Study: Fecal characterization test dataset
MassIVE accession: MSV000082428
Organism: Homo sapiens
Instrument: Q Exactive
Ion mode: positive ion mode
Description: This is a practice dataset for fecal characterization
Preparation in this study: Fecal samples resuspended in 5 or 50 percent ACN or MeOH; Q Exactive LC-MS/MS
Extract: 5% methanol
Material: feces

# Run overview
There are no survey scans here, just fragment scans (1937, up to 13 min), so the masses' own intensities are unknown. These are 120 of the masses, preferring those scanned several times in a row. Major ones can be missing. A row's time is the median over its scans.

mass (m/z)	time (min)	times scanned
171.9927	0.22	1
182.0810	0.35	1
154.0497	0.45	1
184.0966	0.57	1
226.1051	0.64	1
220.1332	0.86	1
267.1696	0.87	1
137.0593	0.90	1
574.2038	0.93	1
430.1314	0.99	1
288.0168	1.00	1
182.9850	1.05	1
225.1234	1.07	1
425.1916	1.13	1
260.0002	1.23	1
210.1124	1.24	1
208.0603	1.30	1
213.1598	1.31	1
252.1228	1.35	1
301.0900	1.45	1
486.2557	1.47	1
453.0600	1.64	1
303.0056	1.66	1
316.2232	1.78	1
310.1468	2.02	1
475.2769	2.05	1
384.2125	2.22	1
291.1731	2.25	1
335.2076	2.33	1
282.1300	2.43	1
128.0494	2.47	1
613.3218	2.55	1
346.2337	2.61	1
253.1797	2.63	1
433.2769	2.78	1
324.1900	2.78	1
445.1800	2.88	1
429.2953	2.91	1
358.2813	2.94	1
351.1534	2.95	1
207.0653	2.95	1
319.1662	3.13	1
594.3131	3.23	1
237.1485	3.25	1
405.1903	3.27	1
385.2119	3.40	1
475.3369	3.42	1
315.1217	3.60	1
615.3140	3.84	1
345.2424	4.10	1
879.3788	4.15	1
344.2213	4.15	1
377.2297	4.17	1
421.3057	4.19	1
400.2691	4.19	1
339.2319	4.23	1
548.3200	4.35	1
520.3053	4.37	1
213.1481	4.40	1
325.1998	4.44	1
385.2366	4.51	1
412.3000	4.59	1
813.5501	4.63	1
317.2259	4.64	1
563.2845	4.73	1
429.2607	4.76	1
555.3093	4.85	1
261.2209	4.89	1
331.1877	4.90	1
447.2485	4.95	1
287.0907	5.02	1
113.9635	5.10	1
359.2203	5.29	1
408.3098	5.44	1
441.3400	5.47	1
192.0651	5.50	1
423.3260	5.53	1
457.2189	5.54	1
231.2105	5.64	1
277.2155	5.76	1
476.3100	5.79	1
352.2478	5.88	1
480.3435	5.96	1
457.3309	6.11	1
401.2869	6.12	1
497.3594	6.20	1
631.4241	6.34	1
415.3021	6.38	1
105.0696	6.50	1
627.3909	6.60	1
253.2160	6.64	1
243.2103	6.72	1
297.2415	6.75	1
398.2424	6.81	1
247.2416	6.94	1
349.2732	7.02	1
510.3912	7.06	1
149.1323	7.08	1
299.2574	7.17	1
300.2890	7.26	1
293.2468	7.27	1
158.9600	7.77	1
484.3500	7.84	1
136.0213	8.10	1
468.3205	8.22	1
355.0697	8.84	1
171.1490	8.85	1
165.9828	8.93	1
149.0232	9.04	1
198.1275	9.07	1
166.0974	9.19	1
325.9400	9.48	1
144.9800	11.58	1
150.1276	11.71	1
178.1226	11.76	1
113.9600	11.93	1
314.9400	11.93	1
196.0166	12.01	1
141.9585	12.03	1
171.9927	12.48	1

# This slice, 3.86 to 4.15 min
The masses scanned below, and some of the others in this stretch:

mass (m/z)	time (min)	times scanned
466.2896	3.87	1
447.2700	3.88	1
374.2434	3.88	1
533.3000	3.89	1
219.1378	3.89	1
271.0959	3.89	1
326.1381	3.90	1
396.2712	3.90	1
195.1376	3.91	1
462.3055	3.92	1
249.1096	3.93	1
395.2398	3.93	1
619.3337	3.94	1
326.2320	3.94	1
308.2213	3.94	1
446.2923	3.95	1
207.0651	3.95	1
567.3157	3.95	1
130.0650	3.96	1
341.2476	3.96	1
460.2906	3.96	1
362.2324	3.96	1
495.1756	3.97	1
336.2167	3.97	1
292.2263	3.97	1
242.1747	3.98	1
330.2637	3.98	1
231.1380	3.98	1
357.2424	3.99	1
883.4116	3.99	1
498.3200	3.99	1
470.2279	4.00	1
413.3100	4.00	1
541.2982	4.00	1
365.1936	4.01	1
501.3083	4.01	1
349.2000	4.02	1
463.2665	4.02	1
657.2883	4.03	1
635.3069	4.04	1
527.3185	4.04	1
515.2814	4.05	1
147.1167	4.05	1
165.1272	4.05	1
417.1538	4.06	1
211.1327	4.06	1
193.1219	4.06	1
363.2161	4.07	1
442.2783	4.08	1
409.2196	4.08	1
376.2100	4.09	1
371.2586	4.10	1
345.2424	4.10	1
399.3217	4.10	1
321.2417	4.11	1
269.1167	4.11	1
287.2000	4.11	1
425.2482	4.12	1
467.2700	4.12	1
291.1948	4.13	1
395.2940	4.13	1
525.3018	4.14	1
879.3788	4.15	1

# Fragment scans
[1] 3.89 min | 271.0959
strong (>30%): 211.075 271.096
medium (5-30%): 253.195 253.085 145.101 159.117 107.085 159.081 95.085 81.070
Ion formula C16H15O4+; adduct and structure open. (p = 0.98)

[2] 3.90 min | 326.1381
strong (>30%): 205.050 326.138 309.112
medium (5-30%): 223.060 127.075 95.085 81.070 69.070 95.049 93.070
Ion formula C19H20NO4+; adduct and structure open. (p = 0.99)

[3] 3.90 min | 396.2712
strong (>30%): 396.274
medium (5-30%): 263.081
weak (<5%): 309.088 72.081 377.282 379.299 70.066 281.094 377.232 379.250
Small ions: 72.081 C4H10N+, 70.066 C4H8N+. Often a marker: 70.066 (proline immonium); isomers are possible.

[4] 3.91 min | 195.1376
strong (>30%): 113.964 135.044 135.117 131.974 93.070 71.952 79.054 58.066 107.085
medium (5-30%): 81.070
Neutral losses: C2H4O2 to 135.117. Assigned product ions: 135.117 C10H15+, 107.085 C8H11+, 93.070 C7H9+, 81.070 C6H9+, 79.054 C6H7+. Ion formula C12H19O2+; adduct and structure open. Possibly formed in the source.

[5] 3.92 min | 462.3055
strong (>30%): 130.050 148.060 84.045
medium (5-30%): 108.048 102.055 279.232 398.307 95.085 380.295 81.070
Peaks explained: 148.060 C5H10NO4+, 130.050 C5H8NO3+. C23H44NO8+; most likely C23H43NO8 as [M+H]+. No structure assigned. (p = 0.79).
Chance of each structure for C23H43NO8 [M+H]+:
- O=C(O)CCC(NC(=O)CCCCCCCC(O)C(O)CCCCCCCCO)C(=O)O (in silico) 0.15
- other 0.85

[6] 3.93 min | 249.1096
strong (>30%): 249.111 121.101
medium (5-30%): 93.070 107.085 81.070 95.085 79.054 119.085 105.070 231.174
Assigned ions: 121.101 C9H13+, 107.085 C8H11+, 93.070 C7H9+, 81.070 C6H9+. C12H18NaO4+; most likely C12H18O4 as [M+Na]+. No structure assigned. (p = 0.91)

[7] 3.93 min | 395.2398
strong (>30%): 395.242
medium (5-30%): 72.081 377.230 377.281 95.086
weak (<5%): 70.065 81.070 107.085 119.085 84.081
Neutral losses: H2O to 377.230. Small ions: 107.085 C8H11+, 95.086 C7H11+, 81.070 C6H9+, 72.081 C4H10N+, 70.065 C4H8N+. Often a marker: 70.065 (proline immonium); isomers are possible.

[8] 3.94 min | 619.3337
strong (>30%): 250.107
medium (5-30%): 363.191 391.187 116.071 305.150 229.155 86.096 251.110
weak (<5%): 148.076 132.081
Small ions: 116.071 C5H10NO2+, 86.096 C5H12N+.

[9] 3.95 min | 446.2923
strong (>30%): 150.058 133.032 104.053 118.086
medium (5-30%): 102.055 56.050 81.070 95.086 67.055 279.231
C23H44NO5S+; most likely C23H43NO5S as [M+H]+. No structure assigned. (p = 0.93)

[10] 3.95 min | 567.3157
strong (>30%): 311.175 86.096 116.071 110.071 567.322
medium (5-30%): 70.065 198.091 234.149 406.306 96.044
Small ions: 116.071 C5H10NO2+, 110.071 C5H8N3+, 96.044 C5H6NO+, 86.096 C5H12N+, 70.065 C4H8N+. Often a marker: 110.071 (histidine immonium), 70.065 (proline immonium); isomers are possible.

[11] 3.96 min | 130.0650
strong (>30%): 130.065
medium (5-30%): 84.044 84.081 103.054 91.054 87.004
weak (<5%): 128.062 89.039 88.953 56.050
Neutral losses: HCN to 103.054. Fragments: 103.054 C8H7+, 91.054 C7H7+. Tentative composition C9H8N+.

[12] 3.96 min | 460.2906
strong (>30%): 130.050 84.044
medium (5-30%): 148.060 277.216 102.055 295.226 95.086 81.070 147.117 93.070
C23H42NO8+; most likely C23H41NO8 as [M+H]+. No structure assigned. (p = 0.93)

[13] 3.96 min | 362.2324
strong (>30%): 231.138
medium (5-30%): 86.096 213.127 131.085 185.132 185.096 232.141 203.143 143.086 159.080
C21H32NO4+; most likely C21H31NO4 as [M+H]+. No structure assigned. (p = 0.78)

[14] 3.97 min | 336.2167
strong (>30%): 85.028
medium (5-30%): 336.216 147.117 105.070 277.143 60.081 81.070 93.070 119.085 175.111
Ion formula C19H30NO4+; adduct and structure open. (p = 1.00)

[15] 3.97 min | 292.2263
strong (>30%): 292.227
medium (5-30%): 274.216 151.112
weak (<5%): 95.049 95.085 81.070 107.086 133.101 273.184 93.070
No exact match. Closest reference: FA 18:2;O3 ([M+H-2H2O]+ 293.2111), shifted by -0.9840 (+HN -O). (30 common, 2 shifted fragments) That gives C18H30NO2+. The link is tentative.

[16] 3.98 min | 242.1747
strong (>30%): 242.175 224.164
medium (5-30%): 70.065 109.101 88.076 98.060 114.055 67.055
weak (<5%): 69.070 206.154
Ion formula C13H24NO3+; adduct and structure open. (p = 1.00)

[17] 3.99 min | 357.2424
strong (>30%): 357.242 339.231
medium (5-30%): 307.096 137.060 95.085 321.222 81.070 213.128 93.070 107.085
Ion formula C23H33O3+; adduct and structure open. (p = 0.99).
Chance of each structure:
- Digitoxigenin, CC12CCC(O)CC1CCC1C2CCC2(C)C(C3=CC(=O)OC3)CCC12O as [M+H-H2O]+ 0.11
- beta-Anhydroepidigitoxigenin, CC12CCC3C(CCC4CC(O)CCC43C)C1=CCC2C1=CC(=O)OC1 as [M+H]+ 0.10
- Rostafuroxin, CC12CCC(O)CC1CCC1C2CCC2(C)C(O)(c3ccoc3)CCC12O as [M+H-H2O]+ 0.09
- CC12CCC(O)CC1CCC1C2CCC2(C)C(c3ccoc3)CC3OC312 as [M+H]+ 0.08
- C=C1CCC2(CCC3C4CC(O)C5=CC(=O)CCC5(C)C4CCC32C)O1 as [M+H]+ 0.03
- other 0.59

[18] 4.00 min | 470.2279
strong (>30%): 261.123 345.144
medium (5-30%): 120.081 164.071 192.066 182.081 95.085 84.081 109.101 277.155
Peaks explained: 345.144 C18H21N2O5+, 261.123 C14H17N2O3+. Tentative composition C25H32N3O6+. (p = 0.59)

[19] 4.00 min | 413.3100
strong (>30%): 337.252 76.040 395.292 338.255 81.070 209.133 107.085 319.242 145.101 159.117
Small ions: 159.117 C12H15+, 145.101 C11H13+, 107.085 C8H11+, 81.070 C6H9+, 76.040 C2H6NO2+.

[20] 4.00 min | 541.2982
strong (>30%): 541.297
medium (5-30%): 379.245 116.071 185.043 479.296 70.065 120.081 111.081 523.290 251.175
Neutral losses: H2O to 523.290, C6H10O5 to 379.245. Small ions: 120.081 C8H10N+, 116.071 C5H10NO2+, 111.081 C7H11O+, 70.065 C4H8N+. Often a marker: 120.081 (phenylalanine immonium), 70.065 (proline immonium); isomers are possible. Candidate ion formulas, none certain: C27H42N4NaO6+ 0.11.

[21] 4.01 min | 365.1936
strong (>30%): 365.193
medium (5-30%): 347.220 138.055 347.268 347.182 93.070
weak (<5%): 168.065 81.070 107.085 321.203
Neutral losses: CO2 to 321.203. Tentative composition C18H30NaO6+. The call may need more than this one scan. (p = 0.73)

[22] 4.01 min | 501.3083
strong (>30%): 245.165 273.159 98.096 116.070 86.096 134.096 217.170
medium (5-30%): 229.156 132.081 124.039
Small ions: 134.096 C9H12N+, 132.081 C9H10N+, 116.070 C5H10NO2+, 98.096 C6H12N+, 86.096 C5H12N+. Often a marker: 86.096 (leucine or isoleucine immonium); isomers are possible.

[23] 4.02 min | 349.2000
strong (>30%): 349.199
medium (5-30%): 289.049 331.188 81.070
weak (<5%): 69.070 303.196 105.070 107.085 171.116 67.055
Neutral losses: CH2O2 to 303.196. Fragments: 303.196 C19H27O3+, 81.070 C6H9+, 69.070 C5H9+. Tentative composition C20H29O5+. (p = 0.88)

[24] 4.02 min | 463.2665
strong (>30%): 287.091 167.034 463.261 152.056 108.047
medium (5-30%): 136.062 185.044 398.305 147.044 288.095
Small ions: 136.062 C5H6N5+. Often a marker: 136.062 (protonated adenine); isomers are possible.

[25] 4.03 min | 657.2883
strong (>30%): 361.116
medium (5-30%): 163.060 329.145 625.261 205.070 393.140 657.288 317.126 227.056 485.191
C34H42N4NaO8+; most likely C34H42N4O8 as [M+Na]+. No structure assigned. (p = 0.86)

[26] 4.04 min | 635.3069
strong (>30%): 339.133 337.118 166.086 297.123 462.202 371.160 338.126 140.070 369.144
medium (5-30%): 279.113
Comes out with scan 25, and together they fit one molecule, C34H42N4O8, as [M+Na]+ there and [M+H]+ here. That would make the ion C34H43N4O8+.
Chance of each structure for C34H42N4O8 [M+H]+:
- CCC1=C(C)C(Cc2[nH]c(C3c4[nH]c(CC5NC(=O)C(C)=C5CCO)c(C)c4C(=O)C3C(=O)OC)c(CCC(=O)O)c2C)NC1=O (in silico) 0.12
- other 0.88

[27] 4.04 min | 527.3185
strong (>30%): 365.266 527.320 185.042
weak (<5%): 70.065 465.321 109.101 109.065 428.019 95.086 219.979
Neutral losses: C6H10O5 to 365.266. C26H48NaO9+; most likely C26H48O9 as [M+Na]+. No structure assigned. (p = 0.90)

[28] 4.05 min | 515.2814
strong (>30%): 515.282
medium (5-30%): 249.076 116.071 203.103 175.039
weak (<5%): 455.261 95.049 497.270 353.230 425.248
Neutral losses: C2H4O2 to 455.261, C6H10O5 to 353.230. Small ions: 116.071 C5H10NO2+, 95.049 C6H7O+.

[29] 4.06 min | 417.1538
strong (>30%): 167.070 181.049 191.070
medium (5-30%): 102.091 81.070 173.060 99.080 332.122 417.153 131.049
Tentative composition C22H25O8+. (p = 0.62)

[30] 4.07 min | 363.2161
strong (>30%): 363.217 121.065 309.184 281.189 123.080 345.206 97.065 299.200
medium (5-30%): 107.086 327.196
Peaks explained: 345.206 C21H29O4+, 309.184 C21H25O2+, 281.189 C20H25O+, 123.080 C8H11O+, 121.065 C8H9O+, 97.065 C6H9O+. C21H31O5+; most likely C21H30O5 as [M+H]+. No structure assigned. (p = 0.99). Likely class: Steroids and steroid derivatives.
Chance of each structure for C21H30O5 [M+H]+:
- Hydrocortisone, CC12CCC(=O)C=C1CCC1C2C(O)CC2(C)C1CCC2(O)C(=O)CO 0.13
- 6-Hydroxycorticosterone, CC12CCC(=O)C=C1C(O)CC1C2C(O)CC2(C)C(C(=O)CO)CCC12 0.07
- CC12CCC(=O)C=C1CCC1C2C(O)CC2(C=O)C(C(O)CO)CCC12 0.06
- CC12CCC(=O)C=C1CCC1C2C(O)CC2(C)C(C(=O)C(O)O)CCC12 0.05
- other 0.69

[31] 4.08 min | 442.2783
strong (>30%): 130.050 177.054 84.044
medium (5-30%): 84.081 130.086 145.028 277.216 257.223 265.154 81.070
Peaks explained: 177.054 C10H9O3+, 130.050 C5H8NO3+, 84.044 C4H6NO+. Tentative composition C23H40NO7+. (p = 0.56)

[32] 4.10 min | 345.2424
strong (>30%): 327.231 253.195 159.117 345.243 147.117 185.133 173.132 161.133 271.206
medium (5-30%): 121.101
Fragment formulas: 327.231 C22H31O2+, 253.195 C19H25+. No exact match. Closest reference: a known compound, CC1(C(=O)O)CCCC2(C)C1CCC13CC(CCC21)C1(CO)OC31 ([M+H-H2O]+ 317.2111), shifted by +28.0313 (+C2H4). 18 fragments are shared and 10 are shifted. That gives C22H33O3+. Treat the relationship as a lead only.

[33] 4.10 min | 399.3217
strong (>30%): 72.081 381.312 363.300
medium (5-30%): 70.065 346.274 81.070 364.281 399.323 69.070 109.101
Fragment formulas: 381.312 C22H41N2O3+, 72.081 C4H10N+. C22H43N2O4+; most likely C22H42N2O4 as [M+H]+. No structure assigned. (p = 0.91)

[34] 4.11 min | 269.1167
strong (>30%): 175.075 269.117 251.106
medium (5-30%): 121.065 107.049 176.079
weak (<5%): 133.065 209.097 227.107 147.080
Assigned product ions: 251.106 C17H15O2+, 175.075 C11H11O2+, 133.065 C9H9O+, 121.065 C8H9O+, 107.049 C7H7O+. Ion formula C17H17O3+; adduct and structure open. (p = 1.00)

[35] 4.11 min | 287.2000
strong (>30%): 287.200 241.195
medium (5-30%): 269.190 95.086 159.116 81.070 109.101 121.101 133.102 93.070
Ion formula C19H27O2+; adduct and structure open. (p = 1.00)

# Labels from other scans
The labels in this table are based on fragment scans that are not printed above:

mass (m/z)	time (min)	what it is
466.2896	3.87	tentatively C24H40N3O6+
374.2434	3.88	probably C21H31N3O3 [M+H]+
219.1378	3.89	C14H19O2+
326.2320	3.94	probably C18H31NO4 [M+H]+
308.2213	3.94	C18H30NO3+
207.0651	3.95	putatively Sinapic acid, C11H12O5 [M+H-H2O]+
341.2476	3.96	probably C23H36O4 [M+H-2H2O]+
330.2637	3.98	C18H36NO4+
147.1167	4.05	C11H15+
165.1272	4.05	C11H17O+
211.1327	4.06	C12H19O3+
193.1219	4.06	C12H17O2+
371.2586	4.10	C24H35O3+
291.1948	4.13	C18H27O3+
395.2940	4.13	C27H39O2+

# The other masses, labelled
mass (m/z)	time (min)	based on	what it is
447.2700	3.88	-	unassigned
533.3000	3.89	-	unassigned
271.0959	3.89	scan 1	C16H15O4+
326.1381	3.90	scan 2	C19H20NO4+
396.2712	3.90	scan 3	unassigned
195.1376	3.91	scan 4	probably C12H19O2+
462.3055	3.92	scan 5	probably C23H43NO8 [M+H]+
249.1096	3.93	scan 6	probably C12H18O4 [M+Na]+
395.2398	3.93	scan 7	unassigned
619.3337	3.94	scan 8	unassigned
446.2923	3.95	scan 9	probably C23H43NO5S [M+H]+
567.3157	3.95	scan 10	unassigned
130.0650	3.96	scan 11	tentatively C9H8N+
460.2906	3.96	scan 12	probably C23H41NO8 [M+H]+
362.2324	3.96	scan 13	probably C21H31NO4 [M+H]+
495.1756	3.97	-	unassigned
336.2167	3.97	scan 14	C19H30NO4+
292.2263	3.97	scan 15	C18H30NO2+
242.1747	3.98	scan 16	C13H24NO3+
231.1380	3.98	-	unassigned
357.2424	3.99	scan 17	C23H33O3+
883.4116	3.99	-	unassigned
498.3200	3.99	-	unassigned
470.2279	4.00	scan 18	tentatively C25H32N3O6+
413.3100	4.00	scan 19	unassigned
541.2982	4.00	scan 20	unassigned
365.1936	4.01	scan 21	tentatively C18H30NaO6+
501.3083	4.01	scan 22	unassigned
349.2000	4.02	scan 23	tentatively C20H29O5+
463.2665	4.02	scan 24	unassigned
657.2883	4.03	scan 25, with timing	probably [M+Na]+ of the molecule that gives 635.3069 (C34H42N4O8)
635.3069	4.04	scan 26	probably C34H42N4O8 [M+H]+
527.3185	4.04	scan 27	probably C26H48O9 [M+Na]+
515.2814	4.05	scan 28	unassigned
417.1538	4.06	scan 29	tentatively C22H25O8+
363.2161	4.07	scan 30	probably C21H30O5 [M+H]+
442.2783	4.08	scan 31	tentatively C23H40NO7+
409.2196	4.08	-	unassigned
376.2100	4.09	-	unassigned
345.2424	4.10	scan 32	C22H33O3+
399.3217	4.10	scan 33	probably C22H42N2O4 [M+H]+
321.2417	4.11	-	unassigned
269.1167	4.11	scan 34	C17H17O3+
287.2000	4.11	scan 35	C19H27O2+
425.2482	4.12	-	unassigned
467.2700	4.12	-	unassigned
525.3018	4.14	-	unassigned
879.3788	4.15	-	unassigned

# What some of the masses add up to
- At 4.04 min, 2 masses probably come from one molecule, C34H42N4O8: 635.3069 [M+H]+ and 657.2883 [M+Na]+.